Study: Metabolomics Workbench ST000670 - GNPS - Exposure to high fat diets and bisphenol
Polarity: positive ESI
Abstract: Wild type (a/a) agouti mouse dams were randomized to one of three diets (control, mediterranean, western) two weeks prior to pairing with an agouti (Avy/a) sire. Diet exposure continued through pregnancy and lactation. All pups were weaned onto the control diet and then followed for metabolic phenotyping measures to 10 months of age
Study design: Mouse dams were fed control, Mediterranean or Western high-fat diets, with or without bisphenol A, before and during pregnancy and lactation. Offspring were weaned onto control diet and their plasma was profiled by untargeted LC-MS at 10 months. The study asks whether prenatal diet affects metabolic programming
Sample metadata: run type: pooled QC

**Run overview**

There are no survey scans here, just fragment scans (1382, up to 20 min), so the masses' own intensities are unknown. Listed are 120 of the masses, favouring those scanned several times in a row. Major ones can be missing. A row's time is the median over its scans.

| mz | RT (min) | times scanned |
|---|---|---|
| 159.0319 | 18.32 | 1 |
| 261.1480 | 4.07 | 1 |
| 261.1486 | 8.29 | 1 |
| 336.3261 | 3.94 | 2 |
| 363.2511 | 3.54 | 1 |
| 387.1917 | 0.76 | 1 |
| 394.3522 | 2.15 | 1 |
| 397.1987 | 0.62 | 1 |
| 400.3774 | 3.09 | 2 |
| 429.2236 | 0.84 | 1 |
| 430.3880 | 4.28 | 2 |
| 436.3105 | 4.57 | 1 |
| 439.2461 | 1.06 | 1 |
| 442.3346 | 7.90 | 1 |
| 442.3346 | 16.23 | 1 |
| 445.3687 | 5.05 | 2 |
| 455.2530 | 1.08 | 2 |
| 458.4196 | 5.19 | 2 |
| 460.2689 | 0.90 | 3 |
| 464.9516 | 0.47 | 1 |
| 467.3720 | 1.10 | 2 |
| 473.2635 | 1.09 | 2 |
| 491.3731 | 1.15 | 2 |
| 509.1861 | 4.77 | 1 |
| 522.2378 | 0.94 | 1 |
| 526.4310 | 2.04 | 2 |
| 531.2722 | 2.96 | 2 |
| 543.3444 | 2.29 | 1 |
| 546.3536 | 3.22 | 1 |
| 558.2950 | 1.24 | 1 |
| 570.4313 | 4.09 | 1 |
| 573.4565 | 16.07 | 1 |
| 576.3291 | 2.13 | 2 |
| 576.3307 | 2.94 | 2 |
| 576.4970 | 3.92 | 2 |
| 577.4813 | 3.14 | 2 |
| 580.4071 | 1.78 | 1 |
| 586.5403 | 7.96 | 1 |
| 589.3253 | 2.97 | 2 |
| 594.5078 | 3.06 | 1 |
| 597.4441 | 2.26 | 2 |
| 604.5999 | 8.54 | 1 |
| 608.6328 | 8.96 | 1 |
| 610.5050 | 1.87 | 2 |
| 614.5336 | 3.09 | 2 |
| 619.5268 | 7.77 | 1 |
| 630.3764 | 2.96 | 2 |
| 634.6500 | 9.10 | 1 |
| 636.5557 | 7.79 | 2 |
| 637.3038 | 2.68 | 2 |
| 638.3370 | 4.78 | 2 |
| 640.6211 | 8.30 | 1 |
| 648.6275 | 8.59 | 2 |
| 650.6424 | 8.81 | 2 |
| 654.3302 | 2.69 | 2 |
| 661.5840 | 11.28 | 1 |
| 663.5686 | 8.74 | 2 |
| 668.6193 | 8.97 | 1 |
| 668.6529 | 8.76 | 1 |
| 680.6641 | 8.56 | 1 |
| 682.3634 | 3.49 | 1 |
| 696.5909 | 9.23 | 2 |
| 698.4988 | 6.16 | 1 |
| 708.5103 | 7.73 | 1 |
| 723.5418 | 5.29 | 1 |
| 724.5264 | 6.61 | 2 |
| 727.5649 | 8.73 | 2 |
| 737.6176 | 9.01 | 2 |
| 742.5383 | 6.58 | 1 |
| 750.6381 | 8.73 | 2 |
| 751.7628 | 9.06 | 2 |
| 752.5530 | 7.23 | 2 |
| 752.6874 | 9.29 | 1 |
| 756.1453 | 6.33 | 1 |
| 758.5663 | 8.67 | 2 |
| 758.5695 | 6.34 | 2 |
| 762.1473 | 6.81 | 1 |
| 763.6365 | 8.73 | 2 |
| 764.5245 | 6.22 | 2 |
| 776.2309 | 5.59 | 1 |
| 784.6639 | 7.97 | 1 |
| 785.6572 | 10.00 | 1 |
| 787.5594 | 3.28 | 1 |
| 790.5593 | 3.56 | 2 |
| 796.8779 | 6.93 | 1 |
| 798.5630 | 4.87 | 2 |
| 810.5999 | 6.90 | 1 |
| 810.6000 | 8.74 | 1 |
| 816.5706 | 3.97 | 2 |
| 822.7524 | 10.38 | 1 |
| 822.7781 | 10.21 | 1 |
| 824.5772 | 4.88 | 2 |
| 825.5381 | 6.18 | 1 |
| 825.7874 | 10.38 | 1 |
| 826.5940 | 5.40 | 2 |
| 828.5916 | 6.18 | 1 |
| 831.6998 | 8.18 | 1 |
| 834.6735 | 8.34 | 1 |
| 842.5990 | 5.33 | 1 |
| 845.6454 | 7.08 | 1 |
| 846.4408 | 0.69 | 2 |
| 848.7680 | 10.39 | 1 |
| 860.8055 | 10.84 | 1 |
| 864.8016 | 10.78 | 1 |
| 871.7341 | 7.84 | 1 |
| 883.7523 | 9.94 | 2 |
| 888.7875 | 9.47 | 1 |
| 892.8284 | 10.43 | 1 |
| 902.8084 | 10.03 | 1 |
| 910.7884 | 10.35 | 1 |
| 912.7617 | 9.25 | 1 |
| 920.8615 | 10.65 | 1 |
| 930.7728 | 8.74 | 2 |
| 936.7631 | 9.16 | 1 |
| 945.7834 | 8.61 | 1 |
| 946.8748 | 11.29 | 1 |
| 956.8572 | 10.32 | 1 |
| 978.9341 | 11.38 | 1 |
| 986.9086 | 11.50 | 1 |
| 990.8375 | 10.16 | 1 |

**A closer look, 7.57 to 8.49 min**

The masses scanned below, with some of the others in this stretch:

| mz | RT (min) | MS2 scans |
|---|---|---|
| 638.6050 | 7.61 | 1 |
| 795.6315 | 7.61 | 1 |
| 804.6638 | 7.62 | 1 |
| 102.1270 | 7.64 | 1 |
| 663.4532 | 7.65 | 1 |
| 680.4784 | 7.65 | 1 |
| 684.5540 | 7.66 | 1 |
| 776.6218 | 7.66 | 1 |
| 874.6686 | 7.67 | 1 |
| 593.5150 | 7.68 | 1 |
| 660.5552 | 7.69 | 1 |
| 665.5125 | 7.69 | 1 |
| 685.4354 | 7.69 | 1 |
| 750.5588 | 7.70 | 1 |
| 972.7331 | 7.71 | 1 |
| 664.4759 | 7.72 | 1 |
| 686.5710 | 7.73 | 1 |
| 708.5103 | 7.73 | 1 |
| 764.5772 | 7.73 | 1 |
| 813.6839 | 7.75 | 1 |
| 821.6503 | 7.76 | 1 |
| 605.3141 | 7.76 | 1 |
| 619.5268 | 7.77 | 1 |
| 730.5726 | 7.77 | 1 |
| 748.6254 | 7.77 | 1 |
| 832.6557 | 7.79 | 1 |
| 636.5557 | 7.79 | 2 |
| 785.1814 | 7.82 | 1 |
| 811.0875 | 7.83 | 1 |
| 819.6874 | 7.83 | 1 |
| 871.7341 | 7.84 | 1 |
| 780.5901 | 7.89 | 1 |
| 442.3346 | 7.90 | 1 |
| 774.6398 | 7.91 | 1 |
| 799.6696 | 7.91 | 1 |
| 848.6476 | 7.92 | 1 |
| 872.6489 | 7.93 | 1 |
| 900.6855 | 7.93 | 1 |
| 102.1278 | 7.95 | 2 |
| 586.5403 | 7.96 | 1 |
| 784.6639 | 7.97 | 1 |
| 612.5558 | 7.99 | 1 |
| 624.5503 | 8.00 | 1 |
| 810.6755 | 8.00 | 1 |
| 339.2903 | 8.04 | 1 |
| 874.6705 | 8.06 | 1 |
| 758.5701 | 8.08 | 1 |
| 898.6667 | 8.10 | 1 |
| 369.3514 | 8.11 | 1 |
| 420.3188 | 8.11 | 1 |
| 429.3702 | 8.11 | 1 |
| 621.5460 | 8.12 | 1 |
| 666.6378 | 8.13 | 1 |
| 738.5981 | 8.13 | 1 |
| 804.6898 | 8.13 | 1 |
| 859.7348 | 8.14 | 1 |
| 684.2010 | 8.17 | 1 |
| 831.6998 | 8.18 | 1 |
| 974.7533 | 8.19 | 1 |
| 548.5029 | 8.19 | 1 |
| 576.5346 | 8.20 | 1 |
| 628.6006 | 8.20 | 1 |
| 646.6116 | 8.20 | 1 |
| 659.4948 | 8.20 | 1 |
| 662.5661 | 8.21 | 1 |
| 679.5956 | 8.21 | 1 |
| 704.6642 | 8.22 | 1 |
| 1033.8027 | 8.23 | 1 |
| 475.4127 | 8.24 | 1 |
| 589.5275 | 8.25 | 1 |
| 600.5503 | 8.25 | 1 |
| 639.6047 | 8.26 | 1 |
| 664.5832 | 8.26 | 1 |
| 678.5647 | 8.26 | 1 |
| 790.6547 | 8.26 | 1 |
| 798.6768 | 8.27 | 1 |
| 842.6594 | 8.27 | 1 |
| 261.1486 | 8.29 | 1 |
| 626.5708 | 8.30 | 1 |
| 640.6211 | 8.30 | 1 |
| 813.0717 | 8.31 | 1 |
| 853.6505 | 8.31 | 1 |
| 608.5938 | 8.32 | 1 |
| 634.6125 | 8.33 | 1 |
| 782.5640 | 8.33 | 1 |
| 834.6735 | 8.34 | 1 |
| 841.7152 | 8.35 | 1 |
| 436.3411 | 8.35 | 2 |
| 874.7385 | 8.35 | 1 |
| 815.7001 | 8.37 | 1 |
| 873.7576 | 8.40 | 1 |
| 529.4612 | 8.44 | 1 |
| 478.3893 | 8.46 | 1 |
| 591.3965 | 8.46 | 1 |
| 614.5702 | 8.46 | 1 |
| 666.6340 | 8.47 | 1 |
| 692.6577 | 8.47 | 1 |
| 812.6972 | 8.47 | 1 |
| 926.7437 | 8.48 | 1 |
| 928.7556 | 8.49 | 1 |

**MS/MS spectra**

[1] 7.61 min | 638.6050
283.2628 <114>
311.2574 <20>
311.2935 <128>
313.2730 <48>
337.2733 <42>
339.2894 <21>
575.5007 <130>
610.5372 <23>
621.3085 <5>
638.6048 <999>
Best ion formula, uncertain: C40H80NO4+. (p = 0.64).
Peaks:
638.6048 C40H80NO4+ (precursor)
339.2894 C21H39O3+
337.2733 C21H37O3+
313.2730 C19H37O3+
311.2935 C20H39O2+
311.2574 C19H35O3+
283.2628 C18H35O2+

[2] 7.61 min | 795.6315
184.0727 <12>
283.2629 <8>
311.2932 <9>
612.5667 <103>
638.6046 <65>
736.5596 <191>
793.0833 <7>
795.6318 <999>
C44H89N2NaO6P+; most likely C44H89N2O6P as [M+Na]+. No structure assigned. (p = 0.93).
Peaks:
795.6318 C44H89N2NaO6P+ (precursor)
736.5596 C41H80NNaO6P+ loss of C3H9N
311.2932 C20H39O2+
283.2629 C18H35O2+

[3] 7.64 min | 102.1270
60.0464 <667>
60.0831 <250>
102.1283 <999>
Best ion formula, uncertain: C6H16N+.

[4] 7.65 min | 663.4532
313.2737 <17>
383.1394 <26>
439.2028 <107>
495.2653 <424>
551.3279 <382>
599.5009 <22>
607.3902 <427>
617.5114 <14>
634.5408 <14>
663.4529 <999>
[M+H]+ of Tris(2,4-di-tert-butylphenyl)phosphate (C42H63O4P); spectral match. CC(C)(C)c1cc(C(C)(C)C)ccc1OP(=O)(Oc1ccc(C(C)(C)C)cc1C(C)(C)C)Oc1ccc(C(C)(C)C)cc1C(C)(C)C. Belongs to Organic acids and derivatives / Organic phosphoric acids and derivatives.
Peaks:
663.4529 C42H64O4P+ (precursor)
607.3902 C38H56O4P+ loss of C4H8
551.3279 C34H48O4P+
495.2653 C30H40O4P+
439.2028 C26H32O4P+
383.1394 C22H24O4P+

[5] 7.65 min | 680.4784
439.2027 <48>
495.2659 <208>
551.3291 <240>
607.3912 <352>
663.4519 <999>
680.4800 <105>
Elutes with scan 4, and the two masses fit one molecule, C42H63O4P, as [M+H]+ there and [M+NH4]+ here. [M+NH4]+ of C42H63O4P, probably Tris(2,4-di-tert-butylphenyl)phosphate, CC(C)(C)c1ccc(OP(=O)(Oc2ccc(C(C)(C)C)cc2C(C)(C)C)Oc2ccc(C(C)(C)C)cc2C(C)(C)C)c(C(C)(C)C)c1. (p = 0.73). Class: Organic phosphoric acids and derivatives.
Peaks:
680.4800 C42H67NO4P+ (precursor)
663.4519 C42H64O4P+ loss of NH3
607.3912 C38H56O4P+ loss of C4H11N
551.3291 C34H48O4P+
495.2659 C30H40O4P+
439.2027 C26H32O4P+
Structure candidates for C42H63O4P [M+NH4]+, most likely first:
Tris(2,4-di-tert-butylphenyl)phosphate, CC(C)(C)c1ccc(OP(=O)(Oc2ccc(C(C)(C)C)cc2C(C)(C)C)Oc2ccc(C(C)(C)C)cc2C(C)(C)C)c(C(C)(C)C)c1 0.73
tris(3,5-ditert-butylphenyl) phosphate, CC(C)(C)c1cc(OP(=O)(Oc2cc(C(C)(C)C)cc(C(C)(C)C)c2)Oc2cc(C(C)(C)C)cc(C(C)(C)C)c2)cc(C(C)(C)C)c1 0.04
other 0.23

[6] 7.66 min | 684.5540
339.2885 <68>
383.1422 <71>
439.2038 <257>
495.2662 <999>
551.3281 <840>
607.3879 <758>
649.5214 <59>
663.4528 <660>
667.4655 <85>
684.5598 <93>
Best ion formula, uncertain: C43H74NO5+. This scan alone may not settle the call. Much of the strong signal is not assigned to this ion.

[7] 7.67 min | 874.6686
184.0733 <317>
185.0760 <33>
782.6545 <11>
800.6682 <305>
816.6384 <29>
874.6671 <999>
ether phosphatidylcholine; PC O-44:7; C52H92NO7P; [M+H]+. Sum composition; the individual chains are not resolved.
Peaks:
874.6671 C52H93NO7P+ (precursor)
800.6682 C50H91NO4P+ loss of C2H2O3
184.0733 C5H15NO4P+

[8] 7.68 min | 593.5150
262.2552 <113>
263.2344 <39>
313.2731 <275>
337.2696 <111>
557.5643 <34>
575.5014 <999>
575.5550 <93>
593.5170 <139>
Tentative formulas, best first: C37H69O5+, score 0.80. If right, neutral C37H68O5, [M+H]+. Under C37H69O5+: fragments: 575.5014 C37H67O4+, 313.2731 C19H37O3+. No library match.

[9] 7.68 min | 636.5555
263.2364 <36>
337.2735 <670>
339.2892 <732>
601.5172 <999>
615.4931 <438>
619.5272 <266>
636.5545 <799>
[M+NH4]+ of DG 18:1_18:2, C39H70O5 (rule-based lipid annotation).
Peaks:
636.5545 C39H74NO5+ (precursor)
619.5272 C39H71O5+ loss of NH3
601.5172 C39H69O4+ loss of H2O + NH3
339.2892 C21H39O3+
337.2735 C21H37O3+

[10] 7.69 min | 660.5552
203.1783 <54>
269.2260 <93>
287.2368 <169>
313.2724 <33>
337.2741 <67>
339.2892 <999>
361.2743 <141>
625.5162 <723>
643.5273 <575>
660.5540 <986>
Lipid: DG 18:1_20:4 (C41H70O5, [M+NH4]+).
Peaks:
660.5540 C41H74NO5+ (precursor)
643.5273 C41H71O5+ loss of NH3
625.5162 C41H69O4+ loss of H2O + NH3
361.2743 C23H37O3+
339.2892 C21H39O3+
337.2741 C21H37O3+
287.2368 C20H31O+
269.2260 C20H29+
203.1783 C15H23+

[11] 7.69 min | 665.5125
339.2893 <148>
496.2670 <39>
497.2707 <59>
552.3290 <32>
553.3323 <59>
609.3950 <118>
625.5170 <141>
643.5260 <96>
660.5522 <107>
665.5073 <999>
Comes out with scan 10, and together they fit one molecule, C41H70O5, as [M+NH4]+ there and [M+Na]+ here. So this ion is probably C41H70NaO5+.

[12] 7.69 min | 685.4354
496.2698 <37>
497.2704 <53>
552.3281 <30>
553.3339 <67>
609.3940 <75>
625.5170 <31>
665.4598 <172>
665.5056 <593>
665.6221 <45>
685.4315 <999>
Elutes with scan 4, and together they fit one molecule, C42H63O4P, as [M+H]+ there and [M+Na]+ here. So this ion is probably C42H63NaO4P+.

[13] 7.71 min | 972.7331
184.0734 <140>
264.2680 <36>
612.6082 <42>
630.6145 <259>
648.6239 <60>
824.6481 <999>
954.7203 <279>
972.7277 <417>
C54H102NO13+; most likely C54H101NO13 as [M+H]+. No structure assigned. (p = 0.97).
Peaks:
972.7277 C54H102NO13+ (precursor)
954.7203 C54H100NO12+ loss of H2O
824.6481 C44H90NO12+
630.6145 C42H80NO2+
612.6082 C42H78NO+

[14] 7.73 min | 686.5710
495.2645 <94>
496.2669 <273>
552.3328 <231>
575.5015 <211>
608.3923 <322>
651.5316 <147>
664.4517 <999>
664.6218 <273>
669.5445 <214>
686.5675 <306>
Composition C43H76NO5+; not identified further. Much of the strong signal is not assigned to this ion.

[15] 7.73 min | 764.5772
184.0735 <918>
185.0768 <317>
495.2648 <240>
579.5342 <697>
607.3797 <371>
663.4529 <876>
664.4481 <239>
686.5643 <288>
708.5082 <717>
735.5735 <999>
Tentatively the lipid PS O-35:0 (C41H82NO9P, [M+H]+). (p = 0.56).
Peaks:
579.5342 C37H71O4+
184.0735 C5H15NO4P+

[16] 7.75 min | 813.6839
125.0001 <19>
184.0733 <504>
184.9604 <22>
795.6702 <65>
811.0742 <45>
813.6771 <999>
SM 42:2;O2, C47H93N2O6P, [M+H]+; sphingomyelin by its class-specific fragments. Sum composition; the individual chains are not resolved.
Peaks:
813.6771 C47H94N2O6P+ (precursor)
795.6702 C47H92N2O5P+ loss of H2O
184.0733 C5H15NO4P+

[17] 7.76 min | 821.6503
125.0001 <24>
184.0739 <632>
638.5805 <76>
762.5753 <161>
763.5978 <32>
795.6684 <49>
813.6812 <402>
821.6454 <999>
Best ion formula, uncertain: C46H91N2NaO6P+. (p = 0.87). Class: Sphingolipids.
Peaks:
821.6454 C46H91N2NaO6P+ (precursor)
763.5978 C44H85NaO6P+ loss of C2H6N2
762.5753 C43H82NNaO6P+ loss of C3H9N

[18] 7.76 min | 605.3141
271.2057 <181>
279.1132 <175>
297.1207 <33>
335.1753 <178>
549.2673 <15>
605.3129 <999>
[M+H]+ of C33H50O6P2; best candidate, uncertain: Bis (2,4-di-tert-butylphenyl) pentaerythritol diphosphite, CC(C)(C)c1ccc(OP2OCC3(CO2)COP(Oc2ccc(C(C)(C)C)cc2C(C)(C)C)OC3)c(C(C)(C)C)c1. (p = 0.52).
Peaks:
605.3129 C33H51O6P2+ (precursor)
271.2057 C19H27O+
Structure candidates for C33H50O6P2 [M+H]+, most likely first:
Bis (2,4-di-tert-butylphenyl) pentaerythritol diphosphite, CC(C)(C)c1ccc(OP2OCC3(CO2)COP(Oc2ccc(C(C)(C)C)cc2C(C)(C)C)OC3)c(C(C)(C)C)c1 0.52
CC(C)(C)c1cccc(C(C)(C)C)c1OP1OCC2(CO1)COP(Oc1c(C(C)(C)C)cccc1C(C)(C)C)OC2 0.09
CC(C)Cc1ccc(OP2OCC3(COP(Oc4ccc(C(C)(C)C)cc4CC(C)C)OC3)CO2)c(C(C)(C)C)c1 0.06
CC(C)(C)c1ccc(C(C)(C)C)c(OP2OCC3(CO2)COP(Oc2cc(C(C)(C)C)ccc2C(C)(C)C)OC3)c1 0.06
CC(C)(C)c1ccc(OP2COC3(CO2)COP(Oc2ccc(C(C)(C)C)cc2C(C)(C)C)OC3)c(C(C)(C)C)c1 0.06
other 0.21

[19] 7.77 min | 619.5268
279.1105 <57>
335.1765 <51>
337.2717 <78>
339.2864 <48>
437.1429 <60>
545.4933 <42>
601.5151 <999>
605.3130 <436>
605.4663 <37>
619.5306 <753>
Appears at about the same time as scan 9, and together they fit one molecule, C39H70O5, as [M+NH4]+ there and [M+H]+ here. So this ion is probably C39H71O5+.

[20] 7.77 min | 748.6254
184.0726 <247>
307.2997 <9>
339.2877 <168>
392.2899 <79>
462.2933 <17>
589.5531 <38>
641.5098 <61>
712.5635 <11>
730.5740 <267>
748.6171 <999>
Composition C42H87NO7P+; not identified further. (p = 0.97). Class: Glycerophospholipids.
Peaks:
748.6171 C42H87NO7P+ (precursor)
589.5531 C39H73O3+
392.2899 C24H40O4+•
339.2877 C21H39O3+
184.0726 C5H15NO4P+

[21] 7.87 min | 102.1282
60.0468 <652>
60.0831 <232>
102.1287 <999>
Best ion formula, uncertain: C6H16N+.

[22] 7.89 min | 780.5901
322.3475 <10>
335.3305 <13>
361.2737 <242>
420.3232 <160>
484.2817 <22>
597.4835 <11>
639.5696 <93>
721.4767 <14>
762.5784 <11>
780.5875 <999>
C45H83NO7P+; most likely C45H82NO7P as [M+H]+. No structure assigned. (p = 1.00). Class: Glycerophospholipids.
Peaks:
780.5875 C45H83NO7P+ (precursor)
762.5784 C45H81NO6P+ loss of H2O
639.5696 C43H75O3+
597.4835 C32H70O7P+
484.2817 C25H43NO6P+
420.3232 C22H47NO4P+
361.2737 C23H37O3+
335.3305 C23H43O+
322.3475 C22H44N+

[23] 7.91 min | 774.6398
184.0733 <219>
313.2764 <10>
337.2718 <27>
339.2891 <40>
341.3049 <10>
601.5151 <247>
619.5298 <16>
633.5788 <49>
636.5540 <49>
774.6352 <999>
Lipid: PC O-36:1 (C44H88NO7P, [M+H]+).
Peaks:
774.6352 C44H89NO7P+ (precursor)
633.5788 C41H77O4+
339.2891 C21H39O3+
337.2718 C21H37O3+
184.0733 C5H15NO4P+

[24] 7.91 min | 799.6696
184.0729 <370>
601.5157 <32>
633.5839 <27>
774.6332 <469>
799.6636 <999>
Level 3: SM 41:2;O2 | C46H91N2O6P | [M+H]+.
Peaks:
799.6636 C46H92N2O6P+ (precursor)
184.0729 C5H15NO4P+

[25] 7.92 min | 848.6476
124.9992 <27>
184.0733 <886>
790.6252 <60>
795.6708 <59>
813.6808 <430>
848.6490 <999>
Level 3: PC O-42:6 | C50H90NO7P | [M+H]+.
Peaks:
848.6490 C50H91NO7P+ (precursor)
184.0733 C5H15NO4P+

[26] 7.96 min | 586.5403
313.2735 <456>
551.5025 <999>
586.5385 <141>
DG 16:0_16:0, C35H68O5, [M+NH4]+; diacylglycerol by its class-specific fragments.
Peaks:
586.5385 C35H72NO5+ (precursor)
551.5025 C35H67O4+ loss of H2O + NH3
313.2735 C19H37O3+

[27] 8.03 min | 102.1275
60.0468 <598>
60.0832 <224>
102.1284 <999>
Best ion formula, uncertain: C6H16N+.

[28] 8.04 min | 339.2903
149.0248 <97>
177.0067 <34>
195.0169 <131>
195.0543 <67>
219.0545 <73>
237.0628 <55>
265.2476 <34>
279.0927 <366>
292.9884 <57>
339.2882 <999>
No confident formula. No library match.

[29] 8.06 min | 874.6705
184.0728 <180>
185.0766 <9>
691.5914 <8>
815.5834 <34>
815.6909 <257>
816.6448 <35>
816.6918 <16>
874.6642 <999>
Level 3: PC O-44:7 | C52H92NO7P | [M+H]+.
Peaks:
874.6642 C52H93NO7P+ (precursor)
184.0728 C5H15NO4P+

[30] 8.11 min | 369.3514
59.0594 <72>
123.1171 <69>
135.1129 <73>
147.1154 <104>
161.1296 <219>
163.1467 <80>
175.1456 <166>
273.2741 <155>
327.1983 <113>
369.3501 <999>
Best ion formula, uncertain: C27H45+.

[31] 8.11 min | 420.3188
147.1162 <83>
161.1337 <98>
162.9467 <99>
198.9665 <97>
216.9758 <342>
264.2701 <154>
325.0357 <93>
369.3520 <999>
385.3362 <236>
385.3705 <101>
By mass alone: 147.1162 C11H15+. No confident formula. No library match.

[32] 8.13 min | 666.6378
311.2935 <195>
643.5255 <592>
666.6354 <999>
Best ion formula, uncertain: C42H84NO4+.

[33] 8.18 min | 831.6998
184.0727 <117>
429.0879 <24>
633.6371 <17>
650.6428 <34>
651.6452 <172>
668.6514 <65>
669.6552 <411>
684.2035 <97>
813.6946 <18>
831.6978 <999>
No confident formula. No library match. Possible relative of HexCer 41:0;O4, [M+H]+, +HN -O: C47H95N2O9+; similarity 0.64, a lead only.

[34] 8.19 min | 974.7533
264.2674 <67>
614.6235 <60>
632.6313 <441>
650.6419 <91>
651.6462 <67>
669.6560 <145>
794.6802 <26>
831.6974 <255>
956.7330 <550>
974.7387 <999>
Tentative: Hex2Cer 18:1;O2/24:0 (C54H103NO13, [M+H]+).
Peaks:
974.7387 C54H104NO13+ (precursor)
632.6313 C42H82NO2+
614.6235 C42H80NO+
264.2674 C18H34N+

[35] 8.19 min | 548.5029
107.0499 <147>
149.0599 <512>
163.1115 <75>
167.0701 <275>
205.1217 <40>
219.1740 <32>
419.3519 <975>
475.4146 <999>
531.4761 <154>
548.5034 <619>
Composition C35H66NO3+; not identified further. (p = 1.00). Class: Fatty Acyls.
Peaks:
548.5034 C35H66NO3+ (precursor)
531.4761 C35H63O3+ loss of NH3
475.4146 C31H55O3+ loss of C4H11N
419.3519 C27H47O3+
205.1217 C13H17O2+
167.0701 C9H11O3+
163.1115 C11H15O+
149.0599 C9H9O2+
107.0499 C7H7O+

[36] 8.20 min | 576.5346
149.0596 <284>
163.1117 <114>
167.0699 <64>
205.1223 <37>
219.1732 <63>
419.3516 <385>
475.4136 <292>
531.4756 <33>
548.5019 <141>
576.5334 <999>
Best ion formula, uncertain: C37H70NO3+. (p = 0.80).
Peaks:
576.5334 C37H70NO3+ (precursor)
548.5019 C35H66NO3+ loss of C2H4
531.4756 C35H63O3+ loss of C2H7N
475.4136 C31H55O3+
419.3516 C27H47O3+
219.1732 C15H23O+
205.1223 C13H17O2+
167.0699 C9H11O3+
163.1117 C11H15O+
149.0596 C9H9O2+

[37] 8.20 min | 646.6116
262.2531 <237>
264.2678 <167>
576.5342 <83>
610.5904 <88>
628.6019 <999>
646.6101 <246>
Composition C42H80NO3+; not identified further. (p = 0.99). Class: Sphingolipids.
Peaks:
646.6101 C42H80NO3+ (precursor)
628.6019 C42H78NO2+ loss of H2O
610.5904 C42H76NO+ loss of 2 H2O
576.5342 C37H70NO3+ loss of C5H10
264.2678 C18H34N+
262.2531 C18H32N+

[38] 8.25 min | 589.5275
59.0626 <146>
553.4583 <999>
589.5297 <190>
Best ion formula, uncertain: C37H69N2O3+. This ion alone may not settle the call. Much of the strong signal is not assigned to this ion.

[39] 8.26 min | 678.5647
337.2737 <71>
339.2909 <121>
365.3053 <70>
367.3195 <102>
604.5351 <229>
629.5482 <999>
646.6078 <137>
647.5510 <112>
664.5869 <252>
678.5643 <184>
Composition C41H76NO6+; not identified further.

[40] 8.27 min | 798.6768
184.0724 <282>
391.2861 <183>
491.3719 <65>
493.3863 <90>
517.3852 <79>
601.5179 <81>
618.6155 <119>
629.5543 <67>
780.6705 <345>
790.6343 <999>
Best ion formula, uncertain: C47H92NO8+.

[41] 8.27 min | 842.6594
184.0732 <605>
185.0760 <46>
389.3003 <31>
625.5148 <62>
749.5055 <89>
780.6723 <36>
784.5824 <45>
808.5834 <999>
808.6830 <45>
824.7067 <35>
Level 3: PC 40:2 | C48H92NO8P | [M+H]+. Sum composition; the individual chains are not resolved.
Peaks:
784.5824 C44H83NO8P+ loss of C4H10
625.5148 C34H74O7P+
184.0732 C5H15NO4P+

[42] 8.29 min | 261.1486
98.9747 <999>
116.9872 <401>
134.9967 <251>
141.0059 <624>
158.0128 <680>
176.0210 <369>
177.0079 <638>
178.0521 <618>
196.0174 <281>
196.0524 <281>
Best ion formula, uncertain: C16H21O3+. This ion alone may not settle the call. Much of the strong signal is not assigned to this ion.

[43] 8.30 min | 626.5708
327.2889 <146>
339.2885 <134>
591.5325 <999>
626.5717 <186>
C38H76NO5+; most likely C38H72O5 as [M+NH4]+. No structure assigned. (p = 1.00).
Peaks:
626.5717 C38H76NO5+ (precursor)
591.5325 C38H71O4+ loss of H2O + NH3
339.2885 C21H39O3+
327.2889 C20H39O3+

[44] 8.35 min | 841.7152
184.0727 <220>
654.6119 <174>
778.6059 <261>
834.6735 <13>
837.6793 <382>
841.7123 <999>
[M+H]+ of SM 44:2;O2, C49H97N2O6P (rule-based lipid annotation).
Peaks:
841.7123 C49H98N2O6P+ (precursor)
184.0727 C5H15NO4P+

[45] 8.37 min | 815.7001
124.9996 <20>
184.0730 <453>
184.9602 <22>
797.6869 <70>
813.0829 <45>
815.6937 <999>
Lipid: SM 42:1;O2 (C47H95N2O6P, [M+H]+).
Peaks:
815.6937 C47H96N2O6P+ (precursor)
797.6869 C47H94N2O5P+ loss of H2O
184.0730 C5H15NO4P+
124.9996 C2H6O4P+

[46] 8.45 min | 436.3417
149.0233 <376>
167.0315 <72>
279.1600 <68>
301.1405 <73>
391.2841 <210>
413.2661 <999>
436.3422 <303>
Composition C26H46NO4+; not identified further. This scan alone may not settle the call. Much of the strong signal is not assigned to this ion.

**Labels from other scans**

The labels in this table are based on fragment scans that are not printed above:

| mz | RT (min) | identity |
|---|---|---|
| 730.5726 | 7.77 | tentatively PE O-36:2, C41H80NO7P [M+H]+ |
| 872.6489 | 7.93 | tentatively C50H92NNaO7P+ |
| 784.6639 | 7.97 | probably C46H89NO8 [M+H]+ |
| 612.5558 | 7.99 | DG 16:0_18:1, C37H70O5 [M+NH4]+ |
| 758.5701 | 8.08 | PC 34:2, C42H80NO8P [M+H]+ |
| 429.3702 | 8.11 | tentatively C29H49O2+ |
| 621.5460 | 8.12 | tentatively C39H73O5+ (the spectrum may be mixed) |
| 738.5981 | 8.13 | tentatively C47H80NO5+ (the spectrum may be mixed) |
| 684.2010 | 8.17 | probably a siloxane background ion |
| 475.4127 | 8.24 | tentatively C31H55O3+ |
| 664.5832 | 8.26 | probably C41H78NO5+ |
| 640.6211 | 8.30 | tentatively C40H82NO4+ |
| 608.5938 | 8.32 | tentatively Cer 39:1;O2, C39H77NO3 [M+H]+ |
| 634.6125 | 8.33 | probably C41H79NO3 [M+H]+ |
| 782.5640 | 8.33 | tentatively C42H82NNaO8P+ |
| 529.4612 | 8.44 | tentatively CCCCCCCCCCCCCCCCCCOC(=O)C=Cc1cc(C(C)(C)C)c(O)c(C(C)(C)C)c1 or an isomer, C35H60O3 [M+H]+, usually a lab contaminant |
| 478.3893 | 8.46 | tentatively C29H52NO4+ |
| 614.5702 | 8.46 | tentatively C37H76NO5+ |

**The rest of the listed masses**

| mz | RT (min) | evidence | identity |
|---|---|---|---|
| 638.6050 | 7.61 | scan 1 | tentatively C40H80NO4+ |
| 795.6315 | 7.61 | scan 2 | probably C44H89N2O6P [M+Na]+ |
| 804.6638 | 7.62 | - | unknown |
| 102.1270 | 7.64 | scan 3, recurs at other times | tentatively C6H16N+ (perhaps background, or a peak's tail) |
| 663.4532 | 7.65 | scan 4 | putatively Tris(2,4-di-tert-butylphenyl)phosphate, C42H63O4P [M+H]+, usually a lab contaminant |
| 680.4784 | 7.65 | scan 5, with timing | probably [M+NH4]+ of the molecule that gives 663.4532 (putatively Tris(2,4-di-tert-butylphenyl)phosphate), usually a lab contaminant |
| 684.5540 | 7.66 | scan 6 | tentatively C43H74NO5+ (the spectrum may be mixed) |
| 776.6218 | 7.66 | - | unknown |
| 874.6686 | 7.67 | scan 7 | PC O-44:7, C52H92NO7P [M+H]+ |
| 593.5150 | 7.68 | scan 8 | unknown |
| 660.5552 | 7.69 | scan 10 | DG 18:1_20:4, C41H70O5 [M+NH4]+ |
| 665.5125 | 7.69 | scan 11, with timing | probably [M+Na]+ of the molecule that gives 660.5552 (DG 18:1_20:4) |
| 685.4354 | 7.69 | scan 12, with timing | probably [M+Na]+ of the molecule that gives 663.4532 (putatively Tris(2,4-di-tert-butylphenyl)phosphate), usually a lab contaminant |
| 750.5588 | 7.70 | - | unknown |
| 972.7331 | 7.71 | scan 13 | probably C54H101NO13 [M+H]+ |
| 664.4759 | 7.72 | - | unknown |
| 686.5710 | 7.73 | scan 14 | probably C43H76NO5+ (the spectrum may be mixed) |
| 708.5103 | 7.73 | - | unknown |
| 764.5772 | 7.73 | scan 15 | tentatively PS O-35:0, C41H82NO9P [M+H]+ |
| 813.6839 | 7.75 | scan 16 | SM 42:2;O2, C47H93N2O6P [M+H]+ |
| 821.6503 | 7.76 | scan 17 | tentatively C46H91N2NaO6P+ |
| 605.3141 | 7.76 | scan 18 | tentatively Bis (2,4-di-tert-butylphenyl) pentaerythritol diphosphite, C33H50O6P2 [M+H]+, usually a lab contaminant |
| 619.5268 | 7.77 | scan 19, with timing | probably [M+H]+ of the molecule that gives 636.5557 (DG 18:1_18:2) |
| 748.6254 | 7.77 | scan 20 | C42H87NO7P+ |
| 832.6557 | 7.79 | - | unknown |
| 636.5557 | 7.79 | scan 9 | DG 18:1_18:2, C39H70O5 [M+NH4]+ |
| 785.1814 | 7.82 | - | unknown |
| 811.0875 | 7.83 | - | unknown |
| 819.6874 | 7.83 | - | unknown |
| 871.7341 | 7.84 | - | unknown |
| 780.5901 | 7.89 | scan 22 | probably C45H82NO7P [M+H]+ |
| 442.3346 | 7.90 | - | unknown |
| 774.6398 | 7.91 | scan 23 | PC O-36:1, C44H88NO7P [M+H]+ |
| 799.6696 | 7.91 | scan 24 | SM 41:2;O2, C46H91N2O6P [M+H]+ |
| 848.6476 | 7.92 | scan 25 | PC O-42:6, C50H90NO7P [M+H]+ |
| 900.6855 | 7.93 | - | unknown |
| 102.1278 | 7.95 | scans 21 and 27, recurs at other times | tentatively C6H16N+ (perhaps background, or a peak's tail) |
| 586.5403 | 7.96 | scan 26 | DG 16:0_16:0, C35H68O5 [M+NH4]+ |
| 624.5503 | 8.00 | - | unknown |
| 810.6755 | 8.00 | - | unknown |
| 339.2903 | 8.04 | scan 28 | unknown |
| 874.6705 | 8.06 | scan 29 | PC O-44:7, C52H92NO7P [M+H]+ |
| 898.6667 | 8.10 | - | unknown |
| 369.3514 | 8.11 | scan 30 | tentatively C27H45+ |
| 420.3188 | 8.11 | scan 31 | unknown |
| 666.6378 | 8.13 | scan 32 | tentatively C42H84NO4+ |
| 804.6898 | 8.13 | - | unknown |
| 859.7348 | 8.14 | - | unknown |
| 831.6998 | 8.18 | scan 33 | unknown |
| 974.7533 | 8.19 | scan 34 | tentatively Hex2Cer 18:1;O2/24:0 or an isomer, C54H103NO13 [M+H]+ |
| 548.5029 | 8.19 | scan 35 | C35H66NO3+ |
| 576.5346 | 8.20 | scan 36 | tentatively C37H70NO3+ |
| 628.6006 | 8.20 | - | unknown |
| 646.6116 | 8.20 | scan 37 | C42H80NO3+ |
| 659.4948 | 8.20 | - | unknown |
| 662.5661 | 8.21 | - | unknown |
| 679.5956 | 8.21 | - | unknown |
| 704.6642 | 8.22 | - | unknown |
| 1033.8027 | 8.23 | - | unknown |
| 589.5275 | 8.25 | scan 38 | tentatively C37H69N2O3+ (the spectrum may be mixed) |
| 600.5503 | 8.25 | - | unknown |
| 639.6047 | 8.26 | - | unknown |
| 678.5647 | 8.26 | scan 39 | probably C41H76NO6+ |
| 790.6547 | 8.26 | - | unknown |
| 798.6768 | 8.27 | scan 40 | tentatively C47H92NO8+ |
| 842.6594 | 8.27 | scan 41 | PC 40:2, C48H92NO8P [M+H]+ |
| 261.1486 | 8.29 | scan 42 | tentatively C16H21O3+ (the spectrum may be mixed) |
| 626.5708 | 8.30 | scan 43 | probably C38H72O5 [M+NH4]+ |
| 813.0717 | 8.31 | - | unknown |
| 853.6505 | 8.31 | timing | probably [M+K]+ of the molecule that gives 815.7001 (SM 42:1;O2) |
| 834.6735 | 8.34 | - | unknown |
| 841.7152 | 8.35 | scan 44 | SM 44:2;O2, C49H97N2O6P [M+H]+ |
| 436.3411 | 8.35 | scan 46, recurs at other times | probably C26H46NO4+ (the spectrum may be mixed) (perhaps background, or a peak's tail) |
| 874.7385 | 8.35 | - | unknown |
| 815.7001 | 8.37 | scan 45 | SM 42:1;O2, C47H95N2O6P [M+H]+ |
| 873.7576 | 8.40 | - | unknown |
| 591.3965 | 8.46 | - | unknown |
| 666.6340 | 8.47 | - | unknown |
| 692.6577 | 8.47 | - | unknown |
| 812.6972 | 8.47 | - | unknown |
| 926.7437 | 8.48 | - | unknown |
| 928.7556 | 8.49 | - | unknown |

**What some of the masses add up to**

- At 7.65 min, 3 masses probably come from one molecule, putatively Tris(2,4-di-tert-butylphenyl)phosphate (C42H63O4P), usually a lab contaminant: 663.4532 [M+H]+, 685.4354 [M+Na]+ and 680.4784 [M+NH4]+.
- At 7.69 min, 2 masses probably come from one molecule, DG 18:1_20:4 (C41H70O5): 660.5552 [M+NH4]+ and 665.5125 [M+Na]+.
- At 7.79 min, 2 masses probably come from one molecule, DG 18:1_18:2 (C39H70O5): 636.5557 [M+NH4]+ and 619.5268 [M+H]+.
- At 8.37 min, 2 masses probably come from one molecule, SM 42:1;O2 (C47H95N2O6P): 815.7001 [M+H]+ and 853.6505 [M+K]+.